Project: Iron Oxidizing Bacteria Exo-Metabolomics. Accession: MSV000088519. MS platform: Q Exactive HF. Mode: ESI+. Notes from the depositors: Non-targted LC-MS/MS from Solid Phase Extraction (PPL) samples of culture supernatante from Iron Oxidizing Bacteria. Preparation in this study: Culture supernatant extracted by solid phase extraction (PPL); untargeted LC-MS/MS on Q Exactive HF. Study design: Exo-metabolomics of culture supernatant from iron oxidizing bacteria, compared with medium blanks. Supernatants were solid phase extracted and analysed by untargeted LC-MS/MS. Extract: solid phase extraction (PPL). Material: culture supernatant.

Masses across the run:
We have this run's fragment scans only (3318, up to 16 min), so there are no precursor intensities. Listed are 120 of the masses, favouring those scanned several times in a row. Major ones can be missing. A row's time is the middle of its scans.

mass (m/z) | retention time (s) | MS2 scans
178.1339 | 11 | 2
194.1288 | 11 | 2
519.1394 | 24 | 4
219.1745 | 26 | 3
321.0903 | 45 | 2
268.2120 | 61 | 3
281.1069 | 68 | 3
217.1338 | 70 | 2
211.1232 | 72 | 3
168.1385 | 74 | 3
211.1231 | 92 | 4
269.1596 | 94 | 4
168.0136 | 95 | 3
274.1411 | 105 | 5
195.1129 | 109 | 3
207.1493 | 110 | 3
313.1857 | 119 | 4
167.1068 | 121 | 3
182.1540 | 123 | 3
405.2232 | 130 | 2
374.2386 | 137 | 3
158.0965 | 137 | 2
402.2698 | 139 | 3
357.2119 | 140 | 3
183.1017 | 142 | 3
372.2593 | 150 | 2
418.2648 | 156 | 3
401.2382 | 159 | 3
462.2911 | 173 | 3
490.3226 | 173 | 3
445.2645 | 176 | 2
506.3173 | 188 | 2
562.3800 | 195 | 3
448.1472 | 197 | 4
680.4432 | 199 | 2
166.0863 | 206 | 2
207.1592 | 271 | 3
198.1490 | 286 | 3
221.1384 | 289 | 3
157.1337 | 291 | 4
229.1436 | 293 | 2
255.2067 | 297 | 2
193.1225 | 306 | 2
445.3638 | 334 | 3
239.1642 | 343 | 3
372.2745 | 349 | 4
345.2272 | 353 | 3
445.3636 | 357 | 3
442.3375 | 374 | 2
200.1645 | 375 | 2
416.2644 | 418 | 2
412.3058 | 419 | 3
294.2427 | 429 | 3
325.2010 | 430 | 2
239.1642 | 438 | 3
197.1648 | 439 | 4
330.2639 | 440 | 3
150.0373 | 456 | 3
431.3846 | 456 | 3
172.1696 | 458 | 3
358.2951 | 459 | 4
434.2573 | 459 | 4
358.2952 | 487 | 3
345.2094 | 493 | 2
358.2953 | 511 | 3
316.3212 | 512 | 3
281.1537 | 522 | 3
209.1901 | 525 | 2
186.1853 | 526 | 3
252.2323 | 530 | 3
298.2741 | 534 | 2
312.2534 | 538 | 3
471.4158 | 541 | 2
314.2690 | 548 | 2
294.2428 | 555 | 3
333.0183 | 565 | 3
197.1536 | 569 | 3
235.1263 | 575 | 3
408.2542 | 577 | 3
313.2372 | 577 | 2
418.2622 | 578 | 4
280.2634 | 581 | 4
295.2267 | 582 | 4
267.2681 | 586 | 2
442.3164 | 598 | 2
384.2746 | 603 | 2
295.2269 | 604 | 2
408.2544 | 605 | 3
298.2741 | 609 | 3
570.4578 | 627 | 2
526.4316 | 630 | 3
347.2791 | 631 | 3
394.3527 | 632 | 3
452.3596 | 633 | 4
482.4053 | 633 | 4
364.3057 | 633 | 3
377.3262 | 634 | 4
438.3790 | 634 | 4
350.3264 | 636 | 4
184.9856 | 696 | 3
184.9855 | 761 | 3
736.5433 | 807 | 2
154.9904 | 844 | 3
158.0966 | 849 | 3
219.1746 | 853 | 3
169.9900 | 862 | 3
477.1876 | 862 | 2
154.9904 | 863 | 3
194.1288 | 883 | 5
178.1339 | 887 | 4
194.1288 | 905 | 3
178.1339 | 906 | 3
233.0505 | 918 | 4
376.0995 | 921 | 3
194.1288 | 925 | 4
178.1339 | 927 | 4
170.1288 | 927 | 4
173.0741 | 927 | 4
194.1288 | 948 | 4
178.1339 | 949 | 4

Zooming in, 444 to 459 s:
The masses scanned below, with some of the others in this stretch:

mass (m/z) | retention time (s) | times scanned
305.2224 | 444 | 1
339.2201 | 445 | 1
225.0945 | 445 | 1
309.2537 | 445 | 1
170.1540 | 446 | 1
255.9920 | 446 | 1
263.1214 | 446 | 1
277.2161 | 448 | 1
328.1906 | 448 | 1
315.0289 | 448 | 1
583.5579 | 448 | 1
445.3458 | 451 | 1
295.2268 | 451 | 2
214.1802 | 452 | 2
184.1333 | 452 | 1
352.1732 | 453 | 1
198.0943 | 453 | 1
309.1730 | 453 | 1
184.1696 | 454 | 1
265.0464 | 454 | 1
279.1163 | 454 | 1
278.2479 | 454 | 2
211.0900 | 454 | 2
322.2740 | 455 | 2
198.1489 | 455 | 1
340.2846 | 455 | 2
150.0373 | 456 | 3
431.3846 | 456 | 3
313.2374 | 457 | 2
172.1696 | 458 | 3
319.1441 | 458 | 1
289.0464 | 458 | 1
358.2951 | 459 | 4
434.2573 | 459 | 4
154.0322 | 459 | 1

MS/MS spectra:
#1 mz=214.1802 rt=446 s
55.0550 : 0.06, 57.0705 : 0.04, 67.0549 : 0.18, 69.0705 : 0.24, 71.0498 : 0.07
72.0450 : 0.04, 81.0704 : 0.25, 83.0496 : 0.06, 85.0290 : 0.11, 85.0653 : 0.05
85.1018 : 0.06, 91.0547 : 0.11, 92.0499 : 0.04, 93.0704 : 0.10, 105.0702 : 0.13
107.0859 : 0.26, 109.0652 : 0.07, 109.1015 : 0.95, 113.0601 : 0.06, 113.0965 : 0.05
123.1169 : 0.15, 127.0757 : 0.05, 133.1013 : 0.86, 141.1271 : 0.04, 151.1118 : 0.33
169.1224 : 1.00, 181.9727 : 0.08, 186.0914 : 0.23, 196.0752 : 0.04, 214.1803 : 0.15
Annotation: Ion formula probably C12H24NO2+.
Peak formulas, by exact mass: 214.1803 C12H24NO2+ precursor; 169.1224 C10H17O2+; 151.1118 C10H15O+; 141.1271 C9H17O+; 133.1013 C10H13+; 127.0757 C7H11O2+; 123.1169 C9H15+; 113.0965 C7H13O+; 113.0601 C6H9O2+; 109.1015 C8H13+; 109.0652 C7H9O+; 107.0859 C8H11+; 105.0702 C8H9+; 93.0704 C7H9+; 92.0499 C6H6N+; 91.0547 C7H7+; 85.1018 C6H13+; 85.0653 C5H9O+; 85.0290 C4H5O2+; 83.0496 C5H7O+; 81.0704 C6H9+; 72.0450 C3H6NO+; 71.0498 C4H7O+; 69.0705 C5H9+; 67.0549 C5H7+; 57.0705 C4H9+; 55.0550 C4H7+

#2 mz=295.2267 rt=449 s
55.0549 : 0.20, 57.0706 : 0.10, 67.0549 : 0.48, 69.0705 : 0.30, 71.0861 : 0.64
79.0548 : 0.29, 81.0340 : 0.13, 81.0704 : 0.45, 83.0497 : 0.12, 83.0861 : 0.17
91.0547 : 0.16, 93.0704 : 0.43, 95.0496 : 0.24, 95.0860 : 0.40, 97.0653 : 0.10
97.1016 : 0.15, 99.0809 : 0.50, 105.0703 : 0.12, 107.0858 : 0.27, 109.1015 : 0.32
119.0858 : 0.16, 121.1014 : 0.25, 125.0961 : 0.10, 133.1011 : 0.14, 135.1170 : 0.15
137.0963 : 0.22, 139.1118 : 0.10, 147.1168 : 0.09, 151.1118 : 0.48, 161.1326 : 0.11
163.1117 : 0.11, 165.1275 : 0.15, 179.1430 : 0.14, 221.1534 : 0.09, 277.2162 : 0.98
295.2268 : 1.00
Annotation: The ion is C18H31O3+.
Peak formulas, by exact mass: 295.2268 C18H31O3+ precursor; 277.2162 C18H29O2+; 221.1534 C14H21O2+; 179.1430 C12H19O+; 165.1275 C11H17O+; 163.1117 C11H15O+; 161.1326 C12H17+; 151.1118 C10H15O+; 147.1168 C11H15+; 139.1118 C9H15O+; 137.0963 C9H13O+; 135.1170 C10H15+; 133.1011 C10H13+; 125.0961 C8H13O+; 121.1014 C9H13+; 119.0858 C9H11+; 109.1015 C8H13+; 107.0858 C8H11+; 105.0703 C8H9+; 99.0809 C6H11O+; 97.1016 C7H13+; 97.0653 C6H9O+; 95.0860 C7H11+; 95.0496 C6H7O+; 93.0704 C7H9+; 91.0547 C7H7+; 83.0861 C6H11+; 83.0497 C5H7O+; 81.0704 C6H9+; 81.0340 C5H5O+; 79.0548 C6H7+; 71.0861 C5H11+; 69.0705 C5H9+; 67.0549 C5H7+; 57.0706 C4H9+; 55.0549 C4H7+

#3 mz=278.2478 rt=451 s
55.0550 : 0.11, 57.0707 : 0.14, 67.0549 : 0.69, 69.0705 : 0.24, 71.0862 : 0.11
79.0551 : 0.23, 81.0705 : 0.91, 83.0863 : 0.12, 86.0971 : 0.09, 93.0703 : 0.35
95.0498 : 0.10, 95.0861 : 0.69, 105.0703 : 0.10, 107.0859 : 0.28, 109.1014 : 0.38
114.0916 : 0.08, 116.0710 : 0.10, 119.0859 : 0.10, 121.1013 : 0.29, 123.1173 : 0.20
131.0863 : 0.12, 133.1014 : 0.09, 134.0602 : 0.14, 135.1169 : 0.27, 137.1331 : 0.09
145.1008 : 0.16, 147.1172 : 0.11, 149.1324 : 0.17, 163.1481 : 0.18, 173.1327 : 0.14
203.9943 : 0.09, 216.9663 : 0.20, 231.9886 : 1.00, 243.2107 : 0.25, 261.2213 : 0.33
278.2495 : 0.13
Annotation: The ion is C18H32NO+.
Peak formulas, by exact mass: 278.2495 C18H32NO+ precursor; 261.2213 C18H29O+; 243.2107 C18H27+; 163.1481 C12H19+; 149.1324 C11H17+; 147.1172 C11H15+; 145.1008 C11H13+; 137.1331 C10H17+; 135.1169 C10H15+; 133.1014 C10H13+; 131.0863 C10H11+; 123.1173 C9H15+; 121.1013 C9H13+; 119.0859 C9H11+; 114.0916 C6H12NO+; 109.1014 C8H13+; 107.0859 C8H11+; 105.0703 C8H9+; 95.0861 C7H11+; 95.0498 C6H7O+; 93.0703 C7H9+; 86.0971 C5H12N+; 83.0863 C6H11+; 81.0705 C6H9+; 79.0551 C6H7+; 71.0862 C5H11+; 69.0705 C5H9+; 67.0549 C5H7+; 57.0707 C4H9+; 55.0550 C4H7+

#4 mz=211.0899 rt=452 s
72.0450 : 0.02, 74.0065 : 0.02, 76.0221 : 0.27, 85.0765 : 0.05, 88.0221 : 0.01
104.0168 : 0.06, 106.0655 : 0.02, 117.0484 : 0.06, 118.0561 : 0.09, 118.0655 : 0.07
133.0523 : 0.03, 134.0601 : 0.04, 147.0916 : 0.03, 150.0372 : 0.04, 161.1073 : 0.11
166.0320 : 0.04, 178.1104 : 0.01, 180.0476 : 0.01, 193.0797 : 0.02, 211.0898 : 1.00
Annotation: The ion is C10H15N2OS+.
Peak formulas, by exact mass: 211.0898 C10H15N2OS+ precursor; 193.0797 C10H13N2S+; 180.0476 C9H10NOS+; 166.0320 C8H8NOS+; 161.1073 C10H13N2+; 150.0372 C8H8NS+; 147.0916 C9H11N2+; 134.0601 C8H8NO+; 133.0523 C8H7NO+•; 118.0655 C8H8N+; 117.0484 C4H9N2S+; 106.0655 C7H8N+; 104.0168 C3H6NOS+; 88.0221 C3H6NS+; 85.0765 C4H9N2+; 76.0221 C2H6NS+; 74.0065 C2H4NS+; 72.0450 C3H6NO+

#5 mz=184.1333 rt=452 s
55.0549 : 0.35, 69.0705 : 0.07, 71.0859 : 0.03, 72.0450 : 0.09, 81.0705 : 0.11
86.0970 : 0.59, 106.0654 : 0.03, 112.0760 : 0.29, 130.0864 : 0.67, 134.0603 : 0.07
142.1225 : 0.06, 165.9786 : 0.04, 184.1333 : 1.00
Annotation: The ion is C10H18NO2+.
Peak formulas, by exact mass: 184.1333 C10H18NO2+ precursor; 142.1225 C8H16NO+; 130.0864 C6H12NO2+; 112.0760 C6H10NO+; 106.0654 C7H8N+; 86.0970 C5H12N+; 81.0705 C6H9+; 72.0450 C3H6NO+; 71.0859 C5H11+; 69.0705 C5H9+; 55.0549 C4H7+

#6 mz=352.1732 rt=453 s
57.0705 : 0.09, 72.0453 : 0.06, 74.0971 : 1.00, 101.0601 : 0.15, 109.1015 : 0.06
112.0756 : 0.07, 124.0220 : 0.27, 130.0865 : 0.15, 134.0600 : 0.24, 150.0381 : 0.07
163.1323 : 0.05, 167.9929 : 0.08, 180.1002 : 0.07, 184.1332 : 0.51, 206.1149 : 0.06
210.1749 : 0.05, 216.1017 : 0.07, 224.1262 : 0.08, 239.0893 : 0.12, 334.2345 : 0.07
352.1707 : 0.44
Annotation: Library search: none. No confident formula. By mass alone: 134.0600 C8H8NO+, 130.0865 C6H12NO2+, 112.0756 C6H10NO+, 109.1015 C8H13+, 101.0601 C5H9O2+, 74.0971 C4H12N+, 57.0705 C4H9+.

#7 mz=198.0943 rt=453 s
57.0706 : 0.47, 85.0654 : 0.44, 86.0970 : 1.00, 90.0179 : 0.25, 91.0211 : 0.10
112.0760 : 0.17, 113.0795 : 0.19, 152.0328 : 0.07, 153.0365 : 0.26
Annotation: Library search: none. No confident formula. Neutral losses: C2H7N to 153.0365. By mass alone: 112.0760 C6H10NO+, 86.0970 C5H12N+, 85.0654 C5H9O+. Possible markers: 86.0970 (leucine or isoleucine immonium).

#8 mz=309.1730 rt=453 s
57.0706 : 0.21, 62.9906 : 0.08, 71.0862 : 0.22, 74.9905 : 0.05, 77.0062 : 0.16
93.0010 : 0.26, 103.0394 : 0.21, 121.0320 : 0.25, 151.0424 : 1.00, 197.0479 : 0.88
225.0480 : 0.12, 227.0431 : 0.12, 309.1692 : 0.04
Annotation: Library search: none. Candidate ion formulas, none certain: C14H29O5S+ 0.88; C17H26ClN2O+ 0.11. The first would be C14H28O5S as [M+H]+. If C14H29O5S+: fragments: 197.0479 C6H13O5S+, 151.0424 C5H11O3S+, 121.0320 C4H9O2S+, 103.0394 C4H7O3+, 93.0010 C2H5O2S+, 77.0062 C2H5OS+, 74.9905 C2H3OS+, 71.0862 C5H11+, 62.9906 CH3OS+, 57.0706 C4H9+.

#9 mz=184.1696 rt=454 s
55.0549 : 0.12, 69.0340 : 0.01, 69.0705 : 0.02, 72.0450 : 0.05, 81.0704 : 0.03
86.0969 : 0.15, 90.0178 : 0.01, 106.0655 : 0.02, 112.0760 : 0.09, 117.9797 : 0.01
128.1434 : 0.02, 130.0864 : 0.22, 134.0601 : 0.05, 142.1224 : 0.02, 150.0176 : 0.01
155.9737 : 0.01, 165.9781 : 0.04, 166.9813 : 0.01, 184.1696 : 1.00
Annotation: C11H22NO+; most likely C11H21NO as [M+H]+. No structure assigned.
Peak formulas, by exact mass: 184.1696 C11H22NO+ precursor; 142.1224 C8H16NO+; 128.1434 C8H18N+; 112.0760 C6H10NO+; 86.0969 C5H12N+; 81.0704 C6H9+; 72.0450 C3H6NO+; 69.0705 C5H9+; 69.0340 C4H5O+; 55.0549 C4H7+

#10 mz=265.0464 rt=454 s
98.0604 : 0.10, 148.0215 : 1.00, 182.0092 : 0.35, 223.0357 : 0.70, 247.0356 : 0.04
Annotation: C12H13N2OS2+; most likely C12H12N2OS2 as [M+H]+. No structure assigned.
Peak formulas, by exact mass: 247.0356 C12H11N2S2+; 223.0357 C10H11N2S2+; 182.0092 C8H8NS2+; 148.0215 C8H6NS+; 98.0604 C5H8NO+

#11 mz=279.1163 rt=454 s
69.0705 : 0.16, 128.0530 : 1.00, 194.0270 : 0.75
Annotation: C14H19N2O2S+; most likely C14H18N2O2S as [M+H]+. No structure assigned.
Possible structures for C14H18N2O2S [M+H]+ (probability): 11% CN(C(=S)N1CCCCC1)c1ccc(C(=O)O)cc1 (in silico); 89% not listed
Peak formulas, by exact mass: 194.0270 C9H8NO2S+; 128.0530 C6H10NS+; 69.0705 C5H9+

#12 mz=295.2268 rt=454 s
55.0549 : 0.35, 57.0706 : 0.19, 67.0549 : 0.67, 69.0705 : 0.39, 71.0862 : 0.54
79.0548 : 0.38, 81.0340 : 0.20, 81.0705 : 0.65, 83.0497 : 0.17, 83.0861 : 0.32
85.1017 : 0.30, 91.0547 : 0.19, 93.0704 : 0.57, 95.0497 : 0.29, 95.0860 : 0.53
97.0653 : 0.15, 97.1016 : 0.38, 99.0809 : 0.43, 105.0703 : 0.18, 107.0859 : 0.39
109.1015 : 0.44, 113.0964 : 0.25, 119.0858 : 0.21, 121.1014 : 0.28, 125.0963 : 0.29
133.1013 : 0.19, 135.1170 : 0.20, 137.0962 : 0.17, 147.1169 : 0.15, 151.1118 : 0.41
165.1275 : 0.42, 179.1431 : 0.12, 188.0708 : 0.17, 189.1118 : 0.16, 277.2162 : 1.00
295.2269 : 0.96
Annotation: The ion is C18H31O3+.
Peak formulas, by exact mass: 295.2269 C18H31O3+ precursor; 277.2162 C18H29O2+; 179.1431 C12H19O+; 165.1275 C11H17O+; 151.1118 C10H15O+; 147.1169 C11H15+; 137.0962 C9H13O+; 135.1170 C10H15+; 133.1013 C10H13+; 125.0963 C8H13O+; 121.1014 C9H13+; 119.0858 C9H11+; 113.0964 C7H13O+; 109.1015 C8H13+; 107.0859 C8H11+; 105.0703 C8H9+; 99.0809 C6H11O+; 97.1016 C7H13+; 97.0653 C6H9O+; 95.0860 C7H11+; 95.0497 C6H7O+; 93.0704 C7H9+; 91.0547 C7H7+; 85.1017 C6H13+; 83.0861 C6H11+; 83.0497 C5H7O+; 81.0705 C6H9+; 81.0340 C5H5O+; 79.0548 C6H7+; 71.0862 C5H11+; 69.0705 C5H9+; 67.0549 C5H7+; 57.0706 C4H9+; 55.0549 C4H7+

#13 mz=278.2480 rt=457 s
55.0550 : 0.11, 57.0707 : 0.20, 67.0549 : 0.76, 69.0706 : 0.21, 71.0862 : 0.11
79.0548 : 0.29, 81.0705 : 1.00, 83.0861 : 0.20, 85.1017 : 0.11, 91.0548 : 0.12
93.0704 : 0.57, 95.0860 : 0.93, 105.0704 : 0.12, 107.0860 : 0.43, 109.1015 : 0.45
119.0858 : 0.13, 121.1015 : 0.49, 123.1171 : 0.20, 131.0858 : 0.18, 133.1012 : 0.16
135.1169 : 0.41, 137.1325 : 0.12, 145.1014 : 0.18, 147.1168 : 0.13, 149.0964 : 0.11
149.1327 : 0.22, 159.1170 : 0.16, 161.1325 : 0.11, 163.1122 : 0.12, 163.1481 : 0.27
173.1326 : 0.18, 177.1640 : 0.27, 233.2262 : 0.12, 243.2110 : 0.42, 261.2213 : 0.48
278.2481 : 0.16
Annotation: Tentatively the lipid FA 18:3 amide (C18H31NO, [M+H]+).
Peak formulas, by exact mass: 278.2481 C18H32NO+ precursor; 261.2213 C18H29O+; 243.2110 C18H27+; 233.2262 C17H29+; 177.1640 C13H21+; 163.1481 C12H19+; 163.1122 C11H15O+; 161.1325 C12H17+; 149.1327 C11H17+; 149.0964 C10H13O+; 147.1168 C11H15+; 145.1014 C11H13+; 137.1325 C10H17+; 135.1169 C10H15+; 133.1012 C10H13+; 131.0858 C10H11+; 123.1171 C9H15+; 121.1015 C9H13+; 119.0858 C9H11+; 109.1015 C8H13+; 107.0860 C8H11+; 105.0704 C8H9+; 95.0860 C7H11+; 93.0704 C7H9+; 91.0548 C7H7+; 85.1017 C6H13+; 83.0861 C6H11+; 81.0705 C6H9+; 79.0548 C6H7+; 71.0862 C5H11+; 69.0706 C5H9+; 67.0549 C5H7+; 57.0707 C4H9+; 55.0550 C4H7+

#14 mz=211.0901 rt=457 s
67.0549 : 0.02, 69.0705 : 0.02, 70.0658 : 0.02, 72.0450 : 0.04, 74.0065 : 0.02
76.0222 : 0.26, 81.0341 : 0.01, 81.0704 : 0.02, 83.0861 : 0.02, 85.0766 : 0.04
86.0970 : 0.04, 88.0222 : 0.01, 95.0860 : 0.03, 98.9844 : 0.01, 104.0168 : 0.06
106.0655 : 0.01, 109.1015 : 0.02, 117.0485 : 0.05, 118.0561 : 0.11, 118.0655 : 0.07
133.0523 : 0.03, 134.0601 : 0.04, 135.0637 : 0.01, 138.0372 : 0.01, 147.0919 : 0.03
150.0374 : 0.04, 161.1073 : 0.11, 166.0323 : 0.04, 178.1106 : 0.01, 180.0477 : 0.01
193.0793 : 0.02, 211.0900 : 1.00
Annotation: The ion is C10H15N2OS+.
Peak formulas, by exact mass: 211.0900 C10H15N2OS+ precursor; 193.0793 C10H13N2S+; 180.0477 C9H10NOS+; 166.0323 C8H8NOS+; 161.1073 C10H13N2+; 150.0374 C8H8NS+; 147.0919 C9H11N2+; 138.0372 C7H8NS+; 134.0601 C8H8NO+; 133.0523 C8H7NO+•; 118.0655 C8H8N+; 117.0485 C4H9N2S+; 109.1015 C8H13+; 106.0655 C7H8N+; 104.0168 C3H6NOS+; 95.0860 C7H11+; 88.0222 C3H6NS+; 86.0970 C5H12N+; 85.0766 C4H9N2+; 83.0861 C6H11+; 81.0704 C6H9+; 81.0341 C5H5O+; 76.0222 C2H6NS+; 74.0065 C2H4NS+; 72.0450 C3H6NO+; 70.0658 C4H8N+; 69.0705 C5H9+; 67.0549 C5H7+

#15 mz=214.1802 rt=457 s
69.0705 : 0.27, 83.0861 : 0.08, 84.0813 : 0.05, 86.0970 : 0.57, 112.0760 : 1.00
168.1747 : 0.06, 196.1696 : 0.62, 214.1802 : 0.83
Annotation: The ion is C12H24NO2+.
Peak formulas, by exact mass: 214.1802 C12H24NO2+ precursor; 196.1696 C12H22NO+; 168.1747 C11H22N+; 112.0760 C6H10NO+; 86.0970 C5H12N+; 84.0813 C5H10N+; 83.0861 C6H11+; 69.0705 C5H9+

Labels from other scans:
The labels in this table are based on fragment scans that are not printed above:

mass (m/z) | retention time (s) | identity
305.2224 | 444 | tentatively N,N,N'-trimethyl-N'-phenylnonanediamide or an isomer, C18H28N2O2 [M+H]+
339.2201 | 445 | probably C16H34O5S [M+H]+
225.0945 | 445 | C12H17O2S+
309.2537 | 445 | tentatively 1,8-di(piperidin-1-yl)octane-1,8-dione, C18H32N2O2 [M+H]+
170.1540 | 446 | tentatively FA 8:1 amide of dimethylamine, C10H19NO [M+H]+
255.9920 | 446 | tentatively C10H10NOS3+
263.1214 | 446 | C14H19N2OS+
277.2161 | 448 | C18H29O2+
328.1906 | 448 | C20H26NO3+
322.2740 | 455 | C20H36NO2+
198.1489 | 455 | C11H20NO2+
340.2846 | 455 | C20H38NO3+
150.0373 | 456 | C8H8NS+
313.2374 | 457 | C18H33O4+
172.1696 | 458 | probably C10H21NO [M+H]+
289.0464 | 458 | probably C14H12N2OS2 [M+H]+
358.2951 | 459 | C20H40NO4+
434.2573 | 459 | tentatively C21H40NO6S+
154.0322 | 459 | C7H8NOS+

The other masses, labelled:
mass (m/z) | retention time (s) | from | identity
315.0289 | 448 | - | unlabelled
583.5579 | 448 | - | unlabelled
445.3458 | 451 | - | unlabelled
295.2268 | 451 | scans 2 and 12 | C18H31O3+
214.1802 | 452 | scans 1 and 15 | tentatively C12H24NO2+
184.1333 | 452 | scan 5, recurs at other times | C10H18NO2+ (perhaps background, or a peak's tail)
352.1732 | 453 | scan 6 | unlabelled
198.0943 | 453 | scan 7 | unlabelled
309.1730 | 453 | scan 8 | unlabelled
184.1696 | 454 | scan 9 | probably C11H21NO [M+H]+
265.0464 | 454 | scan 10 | probably C12H12N2OS2 [M+H]+
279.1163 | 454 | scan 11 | probably C14H18N2O2S [M+H]+
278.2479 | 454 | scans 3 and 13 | tentatively FA 18:3 amide, C18H31NO [M+H]+
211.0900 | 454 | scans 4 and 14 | C10H15N2OS+
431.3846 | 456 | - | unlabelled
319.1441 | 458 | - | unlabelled